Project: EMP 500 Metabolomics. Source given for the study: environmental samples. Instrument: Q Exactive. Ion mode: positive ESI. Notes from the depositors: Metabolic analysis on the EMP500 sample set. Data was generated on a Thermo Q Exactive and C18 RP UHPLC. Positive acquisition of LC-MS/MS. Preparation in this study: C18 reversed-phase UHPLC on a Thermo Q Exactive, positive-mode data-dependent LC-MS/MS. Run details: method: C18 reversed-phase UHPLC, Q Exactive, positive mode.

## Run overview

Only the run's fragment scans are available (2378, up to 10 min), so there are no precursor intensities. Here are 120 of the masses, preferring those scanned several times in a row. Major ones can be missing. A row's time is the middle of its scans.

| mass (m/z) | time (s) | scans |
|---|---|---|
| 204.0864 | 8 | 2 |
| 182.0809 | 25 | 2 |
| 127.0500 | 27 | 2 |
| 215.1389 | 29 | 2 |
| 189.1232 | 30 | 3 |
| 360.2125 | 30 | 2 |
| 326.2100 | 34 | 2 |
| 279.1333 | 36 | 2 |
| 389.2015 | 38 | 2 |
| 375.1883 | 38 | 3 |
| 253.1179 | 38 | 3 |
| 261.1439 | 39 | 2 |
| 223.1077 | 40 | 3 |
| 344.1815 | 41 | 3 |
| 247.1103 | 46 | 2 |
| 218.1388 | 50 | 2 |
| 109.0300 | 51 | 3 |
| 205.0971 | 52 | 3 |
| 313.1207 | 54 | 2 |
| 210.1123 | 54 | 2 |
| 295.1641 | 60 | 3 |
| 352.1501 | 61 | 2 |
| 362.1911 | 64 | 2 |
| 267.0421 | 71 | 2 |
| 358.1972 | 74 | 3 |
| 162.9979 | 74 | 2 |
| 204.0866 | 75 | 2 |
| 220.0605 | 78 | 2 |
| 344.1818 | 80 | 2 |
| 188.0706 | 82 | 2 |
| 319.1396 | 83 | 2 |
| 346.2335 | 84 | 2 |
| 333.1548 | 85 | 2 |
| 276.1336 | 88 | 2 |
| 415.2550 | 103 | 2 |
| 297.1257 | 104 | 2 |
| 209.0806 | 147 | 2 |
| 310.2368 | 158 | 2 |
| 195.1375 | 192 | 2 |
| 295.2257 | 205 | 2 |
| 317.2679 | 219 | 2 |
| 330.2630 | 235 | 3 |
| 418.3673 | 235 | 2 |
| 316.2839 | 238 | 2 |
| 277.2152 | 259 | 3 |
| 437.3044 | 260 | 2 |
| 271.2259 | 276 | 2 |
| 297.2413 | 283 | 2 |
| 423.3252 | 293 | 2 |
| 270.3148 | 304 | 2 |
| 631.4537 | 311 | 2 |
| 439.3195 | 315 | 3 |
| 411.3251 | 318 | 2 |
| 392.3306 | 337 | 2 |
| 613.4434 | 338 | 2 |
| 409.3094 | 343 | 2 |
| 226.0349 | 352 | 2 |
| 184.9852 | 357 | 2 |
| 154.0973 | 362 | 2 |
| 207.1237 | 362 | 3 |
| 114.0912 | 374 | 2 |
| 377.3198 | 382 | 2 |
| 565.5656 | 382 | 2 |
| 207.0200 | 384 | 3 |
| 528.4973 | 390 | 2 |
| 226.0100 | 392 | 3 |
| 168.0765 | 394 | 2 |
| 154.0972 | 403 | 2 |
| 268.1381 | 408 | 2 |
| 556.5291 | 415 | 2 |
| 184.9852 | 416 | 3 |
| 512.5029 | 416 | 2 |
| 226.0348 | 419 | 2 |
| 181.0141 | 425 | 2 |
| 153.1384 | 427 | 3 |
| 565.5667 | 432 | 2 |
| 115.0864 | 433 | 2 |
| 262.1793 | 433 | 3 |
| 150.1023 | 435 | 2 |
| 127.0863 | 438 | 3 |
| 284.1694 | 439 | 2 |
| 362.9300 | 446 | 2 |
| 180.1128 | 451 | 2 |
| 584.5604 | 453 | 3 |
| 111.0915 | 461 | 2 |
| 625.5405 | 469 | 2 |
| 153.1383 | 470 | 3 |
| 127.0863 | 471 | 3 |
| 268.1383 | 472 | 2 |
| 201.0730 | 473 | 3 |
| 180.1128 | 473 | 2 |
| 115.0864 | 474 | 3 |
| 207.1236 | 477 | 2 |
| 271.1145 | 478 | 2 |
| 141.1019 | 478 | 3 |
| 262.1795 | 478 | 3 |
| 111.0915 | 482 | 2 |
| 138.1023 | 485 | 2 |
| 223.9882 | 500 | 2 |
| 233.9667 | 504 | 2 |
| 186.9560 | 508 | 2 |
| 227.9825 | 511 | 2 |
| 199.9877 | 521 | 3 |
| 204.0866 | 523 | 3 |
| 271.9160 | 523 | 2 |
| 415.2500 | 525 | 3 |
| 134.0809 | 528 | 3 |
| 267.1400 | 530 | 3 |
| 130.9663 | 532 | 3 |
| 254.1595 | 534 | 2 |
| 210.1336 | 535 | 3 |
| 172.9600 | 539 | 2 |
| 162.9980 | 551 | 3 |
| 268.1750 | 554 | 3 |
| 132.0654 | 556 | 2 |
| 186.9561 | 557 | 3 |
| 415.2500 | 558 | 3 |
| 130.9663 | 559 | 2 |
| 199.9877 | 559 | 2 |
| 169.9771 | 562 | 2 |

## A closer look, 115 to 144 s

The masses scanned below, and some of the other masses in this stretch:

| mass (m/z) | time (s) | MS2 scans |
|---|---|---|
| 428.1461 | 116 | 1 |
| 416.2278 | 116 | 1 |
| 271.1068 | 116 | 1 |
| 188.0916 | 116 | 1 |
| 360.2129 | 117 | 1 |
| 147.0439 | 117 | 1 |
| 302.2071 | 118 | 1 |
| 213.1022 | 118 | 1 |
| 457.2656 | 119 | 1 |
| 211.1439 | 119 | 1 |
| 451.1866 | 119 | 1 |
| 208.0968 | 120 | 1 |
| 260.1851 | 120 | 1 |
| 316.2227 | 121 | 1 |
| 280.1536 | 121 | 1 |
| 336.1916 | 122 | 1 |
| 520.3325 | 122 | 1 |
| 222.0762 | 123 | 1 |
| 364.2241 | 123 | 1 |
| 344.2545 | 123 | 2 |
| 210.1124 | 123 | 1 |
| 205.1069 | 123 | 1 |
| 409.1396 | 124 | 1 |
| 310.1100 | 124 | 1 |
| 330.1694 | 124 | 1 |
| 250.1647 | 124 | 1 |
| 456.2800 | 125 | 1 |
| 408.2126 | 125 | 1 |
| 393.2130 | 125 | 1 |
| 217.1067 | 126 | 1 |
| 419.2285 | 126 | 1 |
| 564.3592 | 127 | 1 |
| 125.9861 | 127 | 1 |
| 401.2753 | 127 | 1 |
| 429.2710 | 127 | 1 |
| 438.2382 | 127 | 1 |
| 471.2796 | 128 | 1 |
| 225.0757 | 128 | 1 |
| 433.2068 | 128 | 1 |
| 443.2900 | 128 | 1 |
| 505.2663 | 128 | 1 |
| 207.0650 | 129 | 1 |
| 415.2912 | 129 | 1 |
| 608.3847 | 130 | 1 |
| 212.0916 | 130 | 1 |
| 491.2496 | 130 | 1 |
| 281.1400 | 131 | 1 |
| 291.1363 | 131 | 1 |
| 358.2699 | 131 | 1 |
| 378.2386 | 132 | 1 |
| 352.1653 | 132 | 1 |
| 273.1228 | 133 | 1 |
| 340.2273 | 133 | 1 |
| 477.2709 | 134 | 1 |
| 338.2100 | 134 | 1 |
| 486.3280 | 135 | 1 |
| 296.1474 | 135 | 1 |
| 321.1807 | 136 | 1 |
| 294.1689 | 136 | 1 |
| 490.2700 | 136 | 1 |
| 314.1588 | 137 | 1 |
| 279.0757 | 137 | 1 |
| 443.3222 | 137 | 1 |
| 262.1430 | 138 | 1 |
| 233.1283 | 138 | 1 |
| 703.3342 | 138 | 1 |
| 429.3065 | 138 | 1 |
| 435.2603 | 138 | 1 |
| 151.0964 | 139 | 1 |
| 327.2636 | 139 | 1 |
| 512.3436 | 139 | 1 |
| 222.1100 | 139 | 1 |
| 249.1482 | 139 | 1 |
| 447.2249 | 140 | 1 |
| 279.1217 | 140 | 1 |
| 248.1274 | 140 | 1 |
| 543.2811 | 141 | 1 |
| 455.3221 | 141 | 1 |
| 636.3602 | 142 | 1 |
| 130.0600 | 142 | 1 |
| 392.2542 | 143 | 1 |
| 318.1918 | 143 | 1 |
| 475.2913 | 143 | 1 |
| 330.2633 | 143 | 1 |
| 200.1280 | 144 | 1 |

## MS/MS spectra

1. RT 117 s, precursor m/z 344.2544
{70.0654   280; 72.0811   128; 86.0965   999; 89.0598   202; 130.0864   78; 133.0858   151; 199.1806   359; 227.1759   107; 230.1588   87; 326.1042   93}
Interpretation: C17H34N3O4+; most likely C17H33N3O4 as [M+H]+. No structure assigned. Confidence 0.94.
Annotated peaks:
- 227.1759 = C12H23N2O2+ (C5H11NO2 lost)
- 199.1806 = C11H23N2O+ (C6H11NO3 lost)
- 130.0864 = C6H12NO2+
- 86.0965 = C5H12N+
- 72.0811 = C4H10N+
- 70.0654 = C4H8N+

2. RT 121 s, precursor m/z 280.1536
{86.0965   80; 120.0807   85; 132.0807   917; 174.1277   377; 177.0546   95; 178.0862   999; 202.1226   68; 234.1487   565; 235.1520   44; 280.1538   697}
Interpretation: The ion is C15H22NO4+. Confidence 1.00. Likely class: Carboxylic acids and derivatives.
Annotated peaks:
- 280.1538 = C15H22NO4+ precursor
- 234.1487 = C14H20NO2+ (CH2O2 lost)
- 202.1226 = C13H16NO+ (C2H6O3 lost)
- 178.0862 = C10H12NO2+ (C5H10O2 lost)
- 177.0546 = C10H9O3+ (C5H13NO lost)
- 174.1277 = C12H16N+ (C3H6O4 lost)
- 132.0807 = C9H10N+ (C6H12O4 lost)
- 120.0807 = C8H10N+ (C7H12O4 lost)
- 86.0965 = C5H12N+ (C10H10O4 lost)

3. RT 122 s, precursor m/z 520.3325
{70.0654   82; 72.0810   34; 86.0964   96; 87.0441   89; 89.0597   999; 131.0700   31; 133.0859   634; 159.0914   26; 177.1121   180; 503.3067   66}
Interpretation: The ion is C22H50NO12+. Confidence 0.98. Likely class: Organooxygen compounds.
Annotated peaks:
- 503.3067 = C22H47O12+ (NH3 lost)
- 177.1121 = C8H17O4+
- 133.0859 = C6H13O3+
- 89.0597 = C4H9O2+
- 87.0441 = C4H7O2+

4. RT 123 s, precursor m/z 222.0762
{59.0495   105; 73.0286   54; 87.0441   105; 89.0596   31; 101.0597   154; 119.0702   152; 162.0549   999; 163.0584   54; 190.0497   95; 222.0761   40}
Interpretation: C11H12NO4+; most likely C11H11NO4 as [M+H]+. No structure assigned. Confidence 0.91.
Annotated peaks:
- 222.0761 = C11H12NO4+ precursor
- 190.0497 = C10H8NO3+ (CH4O lost)
- 162.0549 = C9H8NO2+ (C2H4O2 lost)
- 101.0597 = C5H9O2+ (C6H3NO2 lost)
- 87.0441 = C4H7O2+ (C7H5NO2 lost)
- 73.0286 = C3H5O2+ (C8H7NO2 lost)
- 59.0495 = C3H7O+ (C8H5NO3 lost)
Structure candidates for C11H11NO4 [M+H]+, most likely first:
- Methyl 5-hydroxyoxindole-3-acetate, COC(=O)CC1C(=O)Nc2ccc(O)cc21: 12%
- other: 88%

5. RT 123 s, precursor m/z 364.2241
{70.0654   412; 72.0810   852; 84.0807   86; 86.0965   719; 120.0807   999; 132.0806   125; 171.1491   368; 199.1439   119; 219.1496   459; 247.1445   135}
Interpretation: Tentatively Val-Phe-Val, CC(C)C(N)C(=O)NC(Cc1ccccc1)C(=O)NC(C(=O)O)C(C)C or a related isomer (C19H29N3O4, [M+H]+). Confidence 0.52. Likely class: Polypeptides.
Annotated peaks:
- 247.1445 = C14H19N2O2+ (C5H11NO2 lost)
- 219.1496 = C13H19N2O+ (C6H11NO3 lost)
- 199.1439 = C10H19N2O2+ (C9H11NO2 lost)
- 171.1491 = C9H19N2O+ (C10H11NO3 lost)
- 132.0806 = C9H10N+
- 120.0807 = C8H10N+
- 86.0965 = C5H12N+
- 84.0807 = C5H10N+
- 72.0810 = C4H10N+
- 70.0654 = C4H8N+

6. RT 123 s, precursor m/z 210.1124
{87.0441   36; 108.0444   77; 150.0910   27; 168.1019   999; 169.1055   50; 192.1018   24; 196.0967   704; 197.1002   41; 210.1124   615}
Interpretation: C11H16NO3+; most likely C11H15NO3 as [M+H]+. No structure assigned. Confidence 0.99. Likely class: Pyridines and derivatives.
Annotated peaks:
- 210.1124 = C11H16NO3+ precursor
- 196.0967 = C10H14NO3+ (CH2 lost)
- 168.1019 = C9H14NO2+ (C2H2O lost)
- 108.0444 = C6H6NO+ (C5H10O2 lost)

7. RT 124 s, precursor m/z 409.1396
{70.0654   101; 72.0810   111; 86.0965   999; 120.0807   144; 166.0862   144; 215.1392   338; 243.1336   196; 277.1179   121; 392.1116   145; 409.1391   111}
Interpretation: Formula candidates: C22H21N2O6+ 0.64; C17H26N2NaO6S+ 0.14. Under C22H21N2O6+: assigned product ions: 392.1116 C22H18NO6+, 277.1179 C14H17N2O4+, 166.0862 C9H12NO2+, 120.0807 C8H10N+, 86.0965 C5H12N+, 72.0810 C4H10N+, 70.0654 C4H8N+.

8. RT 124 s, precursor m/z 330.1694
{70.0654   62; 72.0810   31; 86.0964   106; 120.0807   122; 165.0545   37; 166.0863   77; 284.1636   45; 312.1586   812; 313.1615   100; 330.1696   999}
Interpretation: C19H24NO4+; most likely C19H23NO4 as [M+H]+. No structure assigned. Confidence 0.82.
Annotated peaks:
- 330.1696 = C19H24NO4+ precursor
- 312.1586 = C19H22NO3+ (H2O lost)
- 284.1636 = C18H22NO2+ (CH2O2 lost)
- 166.0863 = C9H12NO2+ (C10H12O2 lost)
- 165.0545 = C9H9O3+ (C10H15NO lost)
- 120.0807 = C8H10N+
- 86.0964 = C5H12N+
- 70.0654 = C4H8N+

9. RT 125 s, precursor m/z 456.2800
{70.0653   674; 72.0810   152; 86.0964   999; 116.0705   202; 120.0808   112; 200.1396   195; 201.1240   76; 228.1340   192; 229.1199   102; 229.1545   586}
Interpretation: The ion is C21H38N5O6+. Confidence 0.99. Likely class: Polypeptides.
Annotated peaks:
- 229.1545 = C11H21N2O3+
- 229.1199 = C13H15N3O+•
- 228.1340 = C10H18N3O3+
- 201.1240 = C9H17N2O3+
- 200.1396 = C9H18N3O2+
- 120.0808 = C8H10N+
- 116.0705 = C5H10NO2+
- 86.0964 = C5H12N+
- 72.0810 = C4H10N+
- 70.0653 = C4H8N+

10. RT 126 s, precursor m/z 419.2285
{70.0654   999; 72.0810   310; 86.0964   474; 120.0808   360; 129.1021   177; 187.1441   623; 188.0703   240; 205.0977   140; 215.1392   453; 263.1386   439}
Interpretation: C21H31N4O5+; most likely C21H30N4O5 as [M+H]+. No structure assigned. Confidence 0.92. Likely class: Polypeptides.
Annotated peaks:
- 263.1386 = C14H19N2O3+ (C7H12N2O2 lost)
- 215.1392 = C10H19N2O3+
- 205.0977 = C11H13N2O2+
- 188.0703 = C11H10NO2+
- 187.1441 = C9H19N2O2+
- 129.1021 = C6H13N2O+
- 120.0808 = C8H10N+
- 86.0964 = C5H12N+
- 72.0810 = C4H10N+
- 70.0654 = C4H8N+
Structure candidates for C21H30N4O5 [M+H]+, most likely first:
- CC(C)C(NC(=O)C1CCCN1C(=O)C(Cc1ccccc1)NC(=O)CN)C(=O)O (in silico): 22%
- other: 78%

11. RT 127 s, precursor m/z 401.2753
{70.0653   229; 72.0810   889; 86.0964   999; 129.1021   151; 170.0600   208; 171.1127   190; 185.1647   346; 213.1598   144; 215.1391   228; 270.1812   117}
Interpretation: C19H37N4O5+; most likely C19H36N4O5 as [M+H]+. No structure assigned. Confidence 0.98. Likely class: Polypeptides.
Annotated peaks:
- 270.1812 = C13H24N3O3+ (C6H13NO2 lost)
- 215.1391 = C10H19N2O3+ (C9H18N2O2 lost)
- 213.1598 = C11H21N2O2+ (C8H16N2O3 lost)
- 185.1647 = C10H21N2O+
- 171.1127 = C8H15N2O2+
- 170.0600 = C11H8NO+
- 129.1021 = C6H13N2O+
- 86.0964 = C5H12N+
- 72.0810 = C4H10N+
- 70.0653 = C4H8N+

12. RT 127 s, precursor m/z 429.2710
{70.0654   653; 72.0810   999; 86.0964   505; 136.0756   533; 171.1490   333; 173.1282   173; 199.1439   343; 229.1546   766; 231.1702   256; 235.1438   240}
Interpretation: C20H37N4O6+; most likely C20H36N4O6 as [M+H]+. No structure assigned. Confidence 0.95.
Annotated peaks:
- 235.1438 = C13H19N2O2+ (C7H18N2O4 lost)
- 231.1702 = C11H23N2O3+ (C9H14N2O3 lost)
- 229.1546 = C11H21N2O3+
- 199.1439 = C10H19N2O2+
- 173.1282 = C8H17N2O2+
- 171.1490 = C9H19N2O+
- 136.0756 = C8H10NO+
- 86.0964 = C5H12N+
- 72.0810 = C4H10N+
- 70.0654 = C4H8N+

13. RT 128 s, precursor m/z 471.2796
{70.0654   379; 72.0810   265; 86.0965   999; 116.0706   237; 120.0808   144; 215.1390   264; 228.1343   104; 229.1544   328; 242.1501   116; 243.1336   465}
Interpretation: C22H39N4O7+; most likely C22H38N4O7 as [M+H]+. No structure assigned. Confidence 0.94.
Annotated peaks:
- 243.1336 = C11H19N2O4+
- 242.1501 = C11H20N3O3+
- 229.1544 = C11H21N2O3+
- 228.1343 = C10H18N3O3+
- 215.1390 = C10H19N2O3+
- 120.0808 = C8H10N+
- 116.0706 = C5H10NO2+
- 86.0965 = C5H12N+
- 72.0810 = C4H10N+
- 70.0654 = C4H8N+

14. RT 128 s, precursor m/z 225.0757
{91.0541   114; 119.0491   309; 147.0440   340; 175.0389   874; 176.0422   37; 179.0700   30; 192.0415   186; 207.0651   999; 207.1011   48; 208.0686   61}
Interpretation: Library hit: Sinapic acid; C11H12O5; [M+H]+; COc1cc(C=CC(=O)O)cc(OC)c1O.
Annotated peaks:
- 207.0651 = C11H11O4+ (H2O lost)
- 192.0415 = C10H8O4+•
- 179.0700 = C10H11O3+ (CH2O2 lost)
- 175.0389 = C10H7O3+
- 147.0440 = C9H7O2+ coumaroyl acylium
- 119.0491 = C8H7O+ (C3H6O4 lost)
- 91.0541 = C7H7+ benzyl/tropylium

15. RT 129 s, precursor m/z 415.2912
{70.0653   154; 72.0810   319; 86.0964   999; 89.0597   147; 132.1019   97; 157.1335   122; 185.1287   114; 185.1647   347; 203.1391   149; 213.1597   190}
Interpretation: C20H39N4O5+; most likely C20H38N4O5 as [M+H]+. No structure assigned. Confidence 0.95. Likely class: Polypeptides.
Annotated peaks:
- 213.1597 = C11H21N2O2+
- 203.1391 = C9H19N2O3+
- 185.1647 = C10H21N2O+
- 185.1287 = C9H17N2O2+
- 157.1335 = C8H17N2O+
- 132.1019 = C6H14NO2+
- 86.0964 = C5H12N+
- 72.0810 = C4H10N+
- 70.0653 = C4H8N+

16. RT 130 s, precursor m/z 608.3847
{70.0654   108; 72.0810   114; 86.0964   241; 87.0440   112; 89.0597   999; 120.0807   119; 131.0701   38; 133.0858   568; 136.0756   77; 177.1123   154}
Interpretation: The ion is C26H58NO14+. Confidence 1.00. Likely class: Organooxygen compounds.
Annotated peaks:
- 177.1123 = C8H17O4+
- 133.0858 = C6H13O3+
- 89.0597 = C4H9O2+
- 87.0440 = C4H7O2+

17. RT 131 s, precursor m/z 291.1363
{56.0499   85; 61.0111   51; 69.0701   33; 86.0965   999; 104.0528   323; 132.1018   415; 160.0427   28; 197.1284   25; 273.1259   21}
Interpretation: C12H23N2O4S+; most likely C12H22N2O4S as [M+H]+. No structure assigned. Confidence 0.99. Likely class: Carboxylic acids and derivatives.
Annotated peaks:
- 132.1018 = C6H14NO2+ (C6H9NO2S lost)
- 104.0528 = C4H10NS+ (C8H13NO4 lost)
- 86.0965 = C5H12N+
- 61.0111 = C2H5S+
- 56.0499 = C3H6N+
Structure candidates for C12H22N2O4S [M+H]+, most likely first:
- CSCCC(NC=O)C(=O)NC(CC(C)C)C(=O)O: 15%
- CCC(C)C(NC(=O)C(CCSC)NC=O)C(=O)O (in silico): 4%
- other: 81%

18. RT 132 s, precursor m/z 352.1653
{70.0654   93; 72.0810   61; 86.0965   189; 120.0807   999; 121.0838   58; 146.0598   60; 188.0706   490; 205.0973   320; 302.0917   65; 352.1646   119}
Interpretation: [M+H]+ of H-phe-trp-oh (C20H21N3O3); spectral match. NC(Cc1ccccc1)C(=O)NC(Cc1c[nH]c2ccccc12)C(=O)O.
Annotated peaks:
- 352.1646 = C20H22N3O3+ precursor
- 205.0973 = C11H13N2O2+ (C9H9NO lost)
- 188.0706 = C11H10NO2+ (C9H12N2O lost)
- 146.0598 = C9H8NO+
- 120.0807 = C8H10N+ phenylalanine immonium
- 86.0965 = C5H12N+
- 72.0810 = C4H10N+
- 70.0654 = C4H8N+

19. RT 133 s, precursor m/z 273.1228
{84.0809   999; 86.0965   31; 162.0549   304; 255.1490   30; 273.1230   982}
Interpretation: Best ion formula, uncertain: C15H17N2O3+. Confidence 0.64.
Annotated peaks:
- 273.1230 = C15H17N2O3+ precursor
- 162.0549 = C9H8NO2+ (C6H9NO lost)
- 84.0809 = C5H10N+ (C10H7NO3 lost)

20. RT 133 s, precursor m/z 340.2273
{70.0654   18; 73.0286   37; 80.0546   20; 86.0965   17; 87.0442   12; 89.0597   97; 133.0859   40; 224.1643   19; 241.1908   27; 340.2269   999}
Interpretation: Small ions: 89.0597 C4H9O2+, 87.0442 C4H7O2+, 86.0965 C5H12N+, 73.0286 C3H5O2+, 70.0654 C4H8N+. Commonly read as 89.0597 (polyethylene glycol unit), 86.0965 (leucine or isoleucine immonium), 70.0654 (proline immonium), though other structures fit.

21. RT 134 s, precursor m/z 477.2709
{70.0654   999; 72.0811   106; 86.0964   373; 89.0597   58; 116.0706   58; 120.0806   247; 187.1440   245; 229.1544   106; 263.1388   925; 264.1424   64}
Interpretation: C24H37N4O6+; most likely C24H36N4O6 as [M+H]+. No structure assigned. Confidence 0.96.
Annotated peaks:
- 263.1388 = C14H19N2O3+
- 229.1544 = C11H21N2O3+
- 187.1440 = C9H19N2O2+
- 120.0806 = C8H10N+
- 116.0706 = C5H10NO2+
- 86.0964 = C5H12N+
- 72.0811 = C4H10N+
- 70.0654 = C4H8N+
Structure candidates for C24H36N4O6 [M+H]+, most likely first:
- CCC(C)C(NC(=O)C(N)C(C)O)C(=O)N1CCCC1C(=O)NC(Cc1ccccc1)C(=O)O (in silico): 7%
- CCC(C)C(N)C(=O)NC(C(=O)N1CCCC1C(=O)NC(Cc1ccccc1)C(=O)O)C(C)O (in silico): 3%
- other: 90%

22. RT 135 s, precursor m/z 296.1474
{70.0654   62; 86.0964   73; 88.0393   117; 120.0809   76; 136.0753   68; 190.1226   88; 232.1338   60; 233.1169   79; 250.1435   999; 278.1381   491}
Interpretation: The ion is C15H22NO5+. Confidence 0.93.
Annotated peaks:
- 278.1381 = C15H20NO4+ (H2O lost)
- 250.1435 = C14H20NO3+ (CH2O2 lost)
- 233.1169 = C14H17O3+ (CH5NO2 lost)
- 232.1338 = C14H18NO2+ (CH2O2 + H2O lost)
- 190.1226 = C12H16NO+ (C3H6O4 lost)
- 136.0753 = C8H10NO+ (C7H12O4 lost)
- 120.0809 = C8H10N+ (C7H12O5 lost)
- 88.0393 = C3H6NO2+
- 86.0964 = C5H12N+
- 70.0654 = C4H8N+

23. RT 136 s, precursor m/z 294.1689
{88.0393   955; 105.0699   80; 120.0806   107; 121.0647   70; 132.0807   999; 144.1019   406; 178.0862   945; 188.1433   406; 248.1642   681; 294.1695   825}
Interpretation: The ion is C16H24NO4+. Confidence 1.00.
Annotated peaks:
- 294.1695 = C16H24NO4+ precursor
- 248.1642 = C15H22NO2+ (CH2O2 lost)
- 188.1433 = C13H18N+ (C3H6O4 lost)
- 178.0862 = C10H12NO2+ (C6H12O2 lost)
- 144.1019 = C7H14NO2+ (C9H10O2 lost)
- 132.0807 = C9H10N+ (C7H14O4 lost)
- 121.0647 = C8H9O+ (C8H15NO3 lost)
- 120.0806 = C8H10N+ (C8H14O4 lost)
- 105.0699 = C8H9+ (C8H15NO4 lost)
- 88.0393 = C3H6NO2+

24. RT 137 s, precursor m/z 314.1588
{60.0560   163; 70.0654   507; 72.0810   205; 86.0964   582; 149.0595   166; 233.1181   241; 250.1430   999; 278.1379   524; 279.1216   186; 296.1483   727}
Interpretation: Best ion formula, uncertain: C15H24NO6+. Confidence 0.70.
Annotated peaks:
- 296.1483 = C15H22NO5+ (H2O lost)
- 279.1216 = C15H19O5+ (H2O + NH3 lost)
- 278.1379 = C15H20NO4+ (2 H2O lost)
- 250.1430 = C14H20NO3+ (CH2O2 + H2O lost)
- 233.1181 = C14H17O3+
- 149.0595 = C9H9O2+ (C6H15NO4 lost)
- 86.0964 = C5H12N+
- 72.0810 = C4H10N+
- 70.0654 = C4H8N+
Structure candidates for C15H23NO6 [M+H]+, most likely first:
- CC(=CCCC(C)C(=O)O)C1CNC(C(=O)O)C1CC(=O)O: 22%
- other: 78%

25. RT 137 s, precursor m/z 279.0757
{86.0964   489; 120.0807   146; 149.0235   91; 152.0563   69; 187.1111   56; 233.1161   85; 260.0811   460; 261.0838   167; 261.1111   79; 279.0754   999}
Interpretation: Small ions: 120.0807 C8H10N+, 86.0964 C5H12N+. Commonly read as 120.0807 (phenylalanine immonium), 86.0964 (leucine or isoleucine immonium), though other structures fit.

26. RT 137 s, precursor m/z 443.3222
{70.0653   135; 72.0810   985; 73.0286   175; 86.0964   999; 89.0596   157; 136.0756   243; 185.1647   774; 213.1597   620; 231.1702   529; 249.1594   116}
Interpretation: C22H43N4O5+; most likely C22H42N4O5 as [M+H]+. No structure assigned. Confidence 0.97. Likely class: Polypeptides.
Annotated peaks:
- 231.1702 = C11H23N2O3+
- 213.1597 = C11H21N2O2+
- 185.1647 = C10H21N2O+
- 136.0756 = C8H10NO+
- 86.0964 = C5H12N+
- 73.0286 = C3H5O2+
- 72.0810 = C4H10N+
- 70.0653 = C4H8N+

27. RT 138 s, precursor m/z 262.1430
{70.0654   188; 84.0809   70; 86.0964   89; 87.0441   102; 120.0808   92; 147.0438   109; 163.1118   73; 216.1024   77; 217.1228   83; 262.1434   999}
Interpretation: The ion is C15H20NO3+. Confidence 0.94.
Annotated peaks:
- 262.1434 = C15H20NO3+ precursor
- 217.1228 = C14H17O2+ (CH3NO lost)
- 216.1024 = C13H14NO2+ (C2H6O lost)
- 163.1118 = C11H15O+ (C4H5NO2 lost)
- 147.0438 = C9H7O2+ (C6H13NO lost)
- 120.0808 = C8H10N+ (C7H10O3 lost)
- 87.0441 = C4H7O2+ (C11H13NO lost)
- 86.0964 = C5H12N+ (C10H8O3 lost)
- 84.0809 = C5H10N+ (C10H10O3 lost)
- 70.0654 = C4H8N+ (C11H12O3 lost)

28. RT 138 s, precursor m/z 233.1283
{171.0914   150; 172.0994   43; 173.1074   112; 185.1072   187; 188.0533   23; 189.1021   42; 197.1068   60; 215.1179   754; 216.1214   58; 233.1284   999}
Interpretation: C13H17N2O2+; most likely C13H16N2O2 as [M+H]+. No structure assigned. Confidence 0.77.
Annotated peaks:
- 233.1284 = C13H17N2O2+ precursor
- 215.1179 = C13H15N2O+ (H2O lost)
- 197.1068 = C13H13N2+ (2 H2O lost)
- 189.1021 = C11H13N2O+ (C2H4O lost)
- 185.1072 = C12H13N2+ (CH4O2 lost)
- 173.1074 = C11H13N2+ (C2H4O2 lost)
- 171.0914 = C11H11N2+ (C2H6O2 lost)
Structure candidates for C13H16N2O2 [M+H]+, most likely first:
- 2-[[3-(hydroxymethyl)quinolin-2-yl]-methylamino]ethanol, CN(CCO)c1nc2ccccc2cc1CO: 22%
- 4-(3,4-dihydroisoquinolin-5-yl)morpholin-3-ol, OC1COCCN1c1cccc2c1CCN=C2: 7%
- 2-[2-hydroxyethyl(quinolin-2-yl)amino]ethanol, OCCN(CCO)c1ccc2ccccc2n1: 3%
- 3-[(2-methylquinolin-4-yl)amino]propane-1,2-diol, Cc1cc(NCC(O)CO)c2ccccc2n1: 3%
- other: 65%

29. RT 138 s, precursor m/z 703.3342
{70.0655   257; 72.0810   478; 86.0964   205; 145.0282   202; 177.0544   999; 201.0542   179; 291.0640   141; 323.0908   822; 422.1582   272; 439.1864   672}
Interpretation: C38H47N4O9+; most likely C38H46N4O9 as [M+H]+. No structure assigned. Confidence 0.91.
Annotated peaks:
- 439.1864 = C24H27N2O6+
- 291.0640 = C18H11O4+
- 201.0542 = C12H9O3+
- 177.0544 = C10H9O3+
- 145.0282 = C9H5O2+
- 86.0964 = C5H12N+
- 72.0810 = C4H10N+
- 70.0655 = C4H8N+

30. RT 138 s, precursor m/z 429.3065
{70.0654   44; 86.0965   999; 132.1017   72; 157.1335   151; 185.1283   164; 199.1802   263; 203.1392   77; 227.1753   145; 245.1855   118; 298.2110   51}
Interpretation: C21H41N4O5+; most likely C21H40N4O5 as [M+H]+. No structure assigned. Confidence 1.00.
Annotated peaks:
- 298.2110 = C15H28N3O3+ (C6H13NO2 lost)
- 245.1855 = C12H25N2O3+ (C9H16N2O2 lost)
- 227.1753 = C12H23N2O2+
- 203.1392 = C9H19N2O3+
- 199.1802 = C11H23N2O+
- 185.1283 = C9H17N2O2+
- 157.1335 = C8H17N2O+
- 132.1017 = C6H14NO2+
- 86.0965 = C5H12N+
- 70.0654 = C4H8N+

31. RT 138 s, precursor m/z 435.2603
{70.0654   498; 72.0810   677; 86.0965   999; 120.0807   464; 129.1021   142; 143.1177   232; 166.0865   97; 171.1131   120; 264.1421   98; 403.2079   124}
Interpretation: C22H35N4O5+; most likely C22H34N4O5 as [M+H]+. No structure assigned. Confidence 0.91. Likely class: Polypeptides.
Annotated peaks:
- 403.2079 = C21H29N3O5+•
- 171.1131 = C8H15N2O2+
- 166.0865 = C9H12NO2+
- 143.1177 = C7H15N2O+
- 129.1021 = C6H13N2O+
- 120.0807 = C8H10N+
- 86.0965 = C5H12N+
- 72.0810 = C4H10N+
- 70.0654 = C4H8N+

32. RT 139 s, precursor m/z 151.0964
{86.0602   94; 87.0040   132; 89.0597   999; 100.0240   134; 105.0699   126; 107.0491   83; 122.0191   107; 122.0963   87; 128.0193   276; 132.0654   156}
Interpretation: C6H15O4+; most likely C6H14O4 as [M+H]+. No structure assigned. Confidence 0.92.
Annotated peaks:
- 89.0597 = C4H9O2+ (C2H6O2 lost)
Structure candidates for C6H14O4 [M+H]+, most likely first:
- Triethylene glycol, OCCOCCOCCO: 54%
- other: 46%

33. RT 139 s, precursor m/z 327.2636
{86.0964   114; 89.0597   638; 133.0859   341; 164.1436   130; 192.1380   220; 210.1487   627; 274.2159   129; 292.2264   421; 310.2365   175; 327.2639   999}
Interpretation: The ion is C18H35N2O3+. Confidence 1.00.
Annotated peaks:
- 327.2639 = C18H35N2O3+ precursor
- 310.2365 = C18H32NO3+ (NH3 lost)
- 292.2264 = C18H30NO2+ (H2O + NH3 lost)
- 274.2159 = C18H28NO+ (2 H2O + NH3 lost)
- 210.1487 = C12H20NO2+ (C6H15NO lost)
- 164.1436 = C11H18N+ (C7H17NO3 lost)
- 86.0964 = C5H12N+

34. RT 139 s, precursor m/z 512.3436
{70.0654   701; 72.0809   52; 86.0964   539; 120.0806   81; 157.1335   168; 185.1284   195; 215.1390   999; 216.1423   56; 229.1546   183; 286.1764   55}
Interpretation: C25H46N5O6+; most likely C25H45N5O6 as [M+H]+. No structure assigned. Confidence 0.98. Likely class: Polypeptides.
Annotated peaks:
- 286.1764 = C13H24N3O4+
- 229.1546 = C11H21N2O3+
- 215.1390 = C10H19N2O3+
- 185.1284 = C9H17N2O2+
- 157.1335 = C8H17N2O+
- 120.0806 = C8H10N+
- 86.0964 = C5H12N+
- 72.0809 = C4H10N+
- 70.0654 = C4H8N+

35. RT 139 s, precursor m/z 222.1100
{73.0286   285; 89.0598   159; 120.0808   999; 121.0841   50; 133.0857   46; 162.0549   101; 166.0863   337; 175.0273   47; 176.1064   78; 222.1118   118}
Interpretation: The ion is C10H17NNaO3+. This ion alone may not settle the call. Confidence 0.92.
Annotated peaks:
- 222.1118 = C10H17NNaO3+ precursor
- 166.0863 = C9H12NO2+
- 133.0857 = C6H13O3+ (C4H4NNa lost)
- 120.0808 = C8H10N+
- 89.0598 = C4H9O2+ (C6H8NNaO lost)
- 73.0286 = C3H5O2+ (C7H12NNaO lost)

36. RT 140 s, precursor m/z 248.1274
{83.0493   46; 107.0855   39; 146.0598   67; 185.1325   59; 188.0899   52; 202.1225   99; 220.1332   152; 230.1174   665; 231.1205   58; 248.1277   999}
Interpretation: C14H18NO3+; most likely C14H17NO3 as [M+H]+. No structure assigned. Confidence 0.80.
Annotated peaks:
- 248.1277 = C14H18NO3+ precursor
- 230.1174 = C14H16NO2+ (H2O lost)
- 220.1332 = C13H18NO2+ (CO lost)
- 202.1225 = C13H16NO+ (CH2O2 lost)
- 146.0598 = C9H8NO+ (C5H10O2 lost)
- 107.0855 = C8H11+ (C6H7NO3 lost)
- 83.0493 = C5H7O+ (C9H11NO2 lost)

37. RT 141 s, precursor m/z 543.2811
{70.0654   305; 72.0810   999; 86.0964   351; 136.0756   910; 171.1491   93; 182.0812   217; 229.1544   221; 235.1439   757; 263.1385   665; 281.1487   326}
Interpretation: C28H39N4O7+; most likely C28H38N4O7 as [M+H]+. No structure assigned. Confidence 0.98.
Annotated peaks:
- 281.1487 = C14H21N2O4+
- 263.1385 = C14H19N2O3+
- 235.1439 = C13H19N2O2+
- 229.1544 = C11H21N2O3+
- 182.0812 = C9H12NO3+
- 171.1491 = C9H19N2O+
- 136.0756 = C8H10NO+
- 86.0964 = C5H12N+
- 72.0810 = C4H10N+
- 70.0654 = C4H8N+
Structure candidates for C28H38N4O7 [M+H]+, most likely first:
- CC(C)C(NC(=O)C(N)Cc1ccc(O)cc1)C(=O)NC(C(=O)NC(Cc1ccc(O)cc1)C(=O)O)C(C)C (in silico): 19%
- other: 81%

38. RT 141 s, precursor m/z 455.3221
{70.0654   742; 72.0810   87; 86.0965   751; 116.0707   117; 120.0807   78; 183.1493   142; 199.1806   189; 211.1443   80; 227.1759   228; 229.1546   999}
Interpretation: The ion is C23H43N4O5+. Confidence 1.00.
Annotated peaks:
- 229.1546 = C11H21N2O3+
- 227.1759 = C12H23N2O2+
- 211.1443 = C11H19N2O2+
- 199.1806 = C11H23N2O+
- 183.1493 = C10H19N2O+
- 120.0807 = C8H10N+
- 116.0707 = C5H10NO2+
- 86.0965 = C5H12N+
- 72.0810 = C4H10N+
- 70.0654 = C4H8N+

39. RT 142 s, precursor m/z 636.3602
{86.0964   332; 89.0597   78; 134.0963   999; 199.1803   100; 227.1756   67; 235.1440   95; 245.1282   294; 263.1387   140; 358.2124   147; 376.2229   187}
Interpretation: Small ions: 134.0963 C9H12N+, 89.0597 C4H9O2+, 86.0964 C5H12N+. Commonly read as 86.0964 (leucine or isoleucine immonium), though other structures fit.

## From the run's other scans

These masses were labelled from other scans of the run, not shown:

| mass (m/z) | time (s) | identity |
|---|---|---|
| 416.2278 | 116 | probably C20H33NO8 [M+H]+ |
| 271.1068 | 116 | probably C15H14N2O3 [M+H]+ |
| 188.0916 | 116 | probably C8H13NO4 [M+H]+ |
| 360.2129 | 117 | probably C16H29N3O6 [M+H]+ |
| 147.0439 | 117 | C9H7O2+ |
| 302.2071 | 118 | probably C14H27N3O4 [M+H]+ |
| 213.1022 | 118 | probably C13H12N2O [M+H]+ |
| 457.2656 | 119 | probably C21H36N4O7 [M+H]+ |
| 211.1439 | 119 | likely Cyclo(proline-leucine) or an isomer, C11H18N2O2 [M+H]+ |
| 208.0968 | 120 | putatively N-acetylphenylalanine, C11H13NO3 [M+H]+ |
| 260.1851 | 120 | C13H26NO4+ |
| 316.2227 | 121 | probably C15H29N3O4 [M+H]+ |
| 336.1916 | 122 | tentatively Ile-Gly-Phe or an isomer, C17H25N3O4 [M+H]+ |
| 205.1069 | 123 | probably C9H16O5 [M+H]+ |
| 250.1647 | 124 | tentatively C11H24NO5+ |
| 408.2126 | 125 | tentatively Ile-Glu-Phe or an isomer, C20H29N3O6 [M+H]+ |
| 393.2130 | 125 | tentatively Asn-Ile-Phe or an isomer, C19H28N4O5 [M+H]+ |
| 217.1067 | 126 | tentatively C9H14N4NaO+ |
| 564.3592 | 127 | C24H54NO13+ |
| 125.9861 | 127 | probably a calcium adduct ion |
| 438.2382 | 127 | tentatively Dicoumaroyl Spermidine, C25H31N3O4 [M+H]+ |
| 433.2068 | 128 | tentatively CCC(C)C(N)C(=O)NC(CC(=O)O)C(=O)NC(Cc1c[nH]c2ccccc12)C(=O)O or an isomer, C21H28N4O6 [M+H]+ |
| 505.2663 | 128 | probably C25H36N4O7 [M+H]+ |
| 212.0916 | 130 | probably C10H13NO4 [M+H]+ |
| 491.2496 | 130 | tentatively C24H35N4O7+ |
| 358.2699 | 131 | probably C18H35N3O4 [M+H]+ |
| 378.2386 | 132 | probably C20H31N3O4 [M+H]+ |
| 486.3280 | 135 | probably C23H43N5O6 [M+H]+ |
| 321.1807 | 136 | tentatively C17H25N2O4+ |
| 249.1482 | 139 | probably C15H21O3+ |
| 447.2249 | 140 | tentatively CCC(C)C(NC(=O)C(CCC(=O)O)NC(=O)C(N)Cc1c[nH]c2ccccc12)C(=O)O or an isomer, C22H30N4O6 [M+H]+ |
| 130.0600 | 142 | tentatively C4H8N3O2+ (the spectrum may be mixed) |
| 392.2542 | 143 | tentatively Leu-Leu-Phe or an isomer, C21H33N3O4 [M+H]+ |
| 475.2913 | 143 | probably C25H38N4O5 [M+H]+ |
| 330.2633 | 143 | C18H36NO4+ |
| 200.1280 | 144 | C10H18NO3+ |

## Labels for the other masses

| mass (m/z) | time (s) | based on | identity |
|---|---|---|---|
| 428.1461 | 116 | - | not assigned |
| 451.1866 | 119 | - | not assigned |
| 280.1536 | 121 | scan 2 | C15H22NO4+ |
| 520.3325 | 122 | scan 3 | C22H50NO12+ |
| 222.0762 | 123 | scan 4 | probably C11H11NO4 [M+H]+ |
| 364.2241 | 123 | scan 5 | tentatively Val-Phe-Val or an isomer, C19H29N3O4 [M+H]+ |
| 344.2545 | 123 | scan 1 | probably C17H33N3O4 [M+H]+ |
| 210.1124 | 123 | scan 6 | probably C11H15NO3 [M+H]+ |
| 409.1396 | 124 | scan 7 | not assigned |
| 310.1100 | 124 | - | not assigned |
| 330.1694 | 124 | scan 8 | probably C19H23NO4 [M+H]+ |
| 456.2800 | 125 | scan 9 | C21H38N5O6+ |
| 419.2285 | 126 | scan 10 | probably C21H30N4O5 [M+H]+ |
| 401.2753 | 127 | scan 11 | probably C19H36N4O5 [M+H]+ |
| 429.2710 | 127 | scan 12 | probably C20H36N4O6 [M+H]+ |
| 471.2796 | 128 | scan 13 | probably C22H38N4O7 [M+H]+ |
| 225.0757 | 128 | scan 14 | putatively Sinapic acid, C11H12O5 [M+H]+ |
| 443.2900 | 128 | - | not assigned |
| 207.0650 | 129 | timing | probably [M+H-H2O]+ of the molecule that gives 225.0757 (putatively Sinapic acid) |
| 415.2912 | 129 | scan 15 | probably C20H38N4O5 [M+H]+ |
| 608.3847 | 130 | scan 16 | C26H58NO14+ |
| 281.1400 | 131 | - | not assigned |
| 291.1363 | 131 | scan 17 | probably C12H22N2O4S [M+H]+ |
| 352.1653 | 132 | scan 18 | putatively H-phe-trp-oh, C20H21N3O3 [M+H]+ |
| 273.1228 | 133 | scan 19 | tentatively C15H17N2O3+ |
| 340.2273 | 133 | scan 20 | not assigned |
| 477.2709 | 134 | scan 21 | probably C24H36N4O6 [M+H]+ |
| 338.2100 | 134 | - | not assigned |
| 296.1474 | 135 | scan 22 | C15H22NO5+ |
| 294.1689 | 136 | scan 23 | C16H24NO4+ |
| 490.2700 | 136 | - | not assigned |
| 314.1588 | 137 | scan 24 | tentatively C15H24NO6+ |
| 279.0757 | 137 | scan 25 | not assigned |
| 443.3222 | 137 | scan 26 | probably C22H42N4O5 [M+H]+ |
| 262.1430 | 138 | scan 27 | C15H20NO3+ |
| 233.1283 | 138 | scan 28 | probably C13H16N2O2 [M+H]+ |
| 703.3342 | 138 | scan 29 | probably C38H46N4O9 [M+H]+ |
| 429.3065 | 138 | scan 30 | probably C21H40N4O5 [M+H]+ |
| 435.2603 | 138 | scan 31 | probably C22H34N4O5 [M+H]+ |
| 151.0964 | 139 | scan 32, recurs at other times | probably C6H14O4 [M+H]+ (perhaps background, or a peak's tail) |
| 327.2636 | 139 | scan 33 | C18H35N2O3+ |
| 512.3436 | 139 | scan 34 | probably C25H45N5O6 [M+H]+ |
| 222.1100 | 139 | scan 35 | probably C10H17NNaO3+ |
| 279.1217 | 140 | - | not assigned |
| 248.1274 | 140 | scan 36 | probably C14H17NO3 [M+H]+ |
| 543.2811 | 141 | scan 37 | probably C28H38N4O7 [M+H]+ |
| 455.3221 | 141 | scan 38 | C23H43N4O5+ |
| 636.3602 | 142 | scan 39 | not assigned |
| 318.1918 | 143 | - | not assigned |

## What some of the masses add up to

- At 128 s, 2 masses probably come from one molecule, putatively Sinapic acid (C11H12O5): 225.0757 [M+H]+ and 207.0650 [M+H-H2O]+.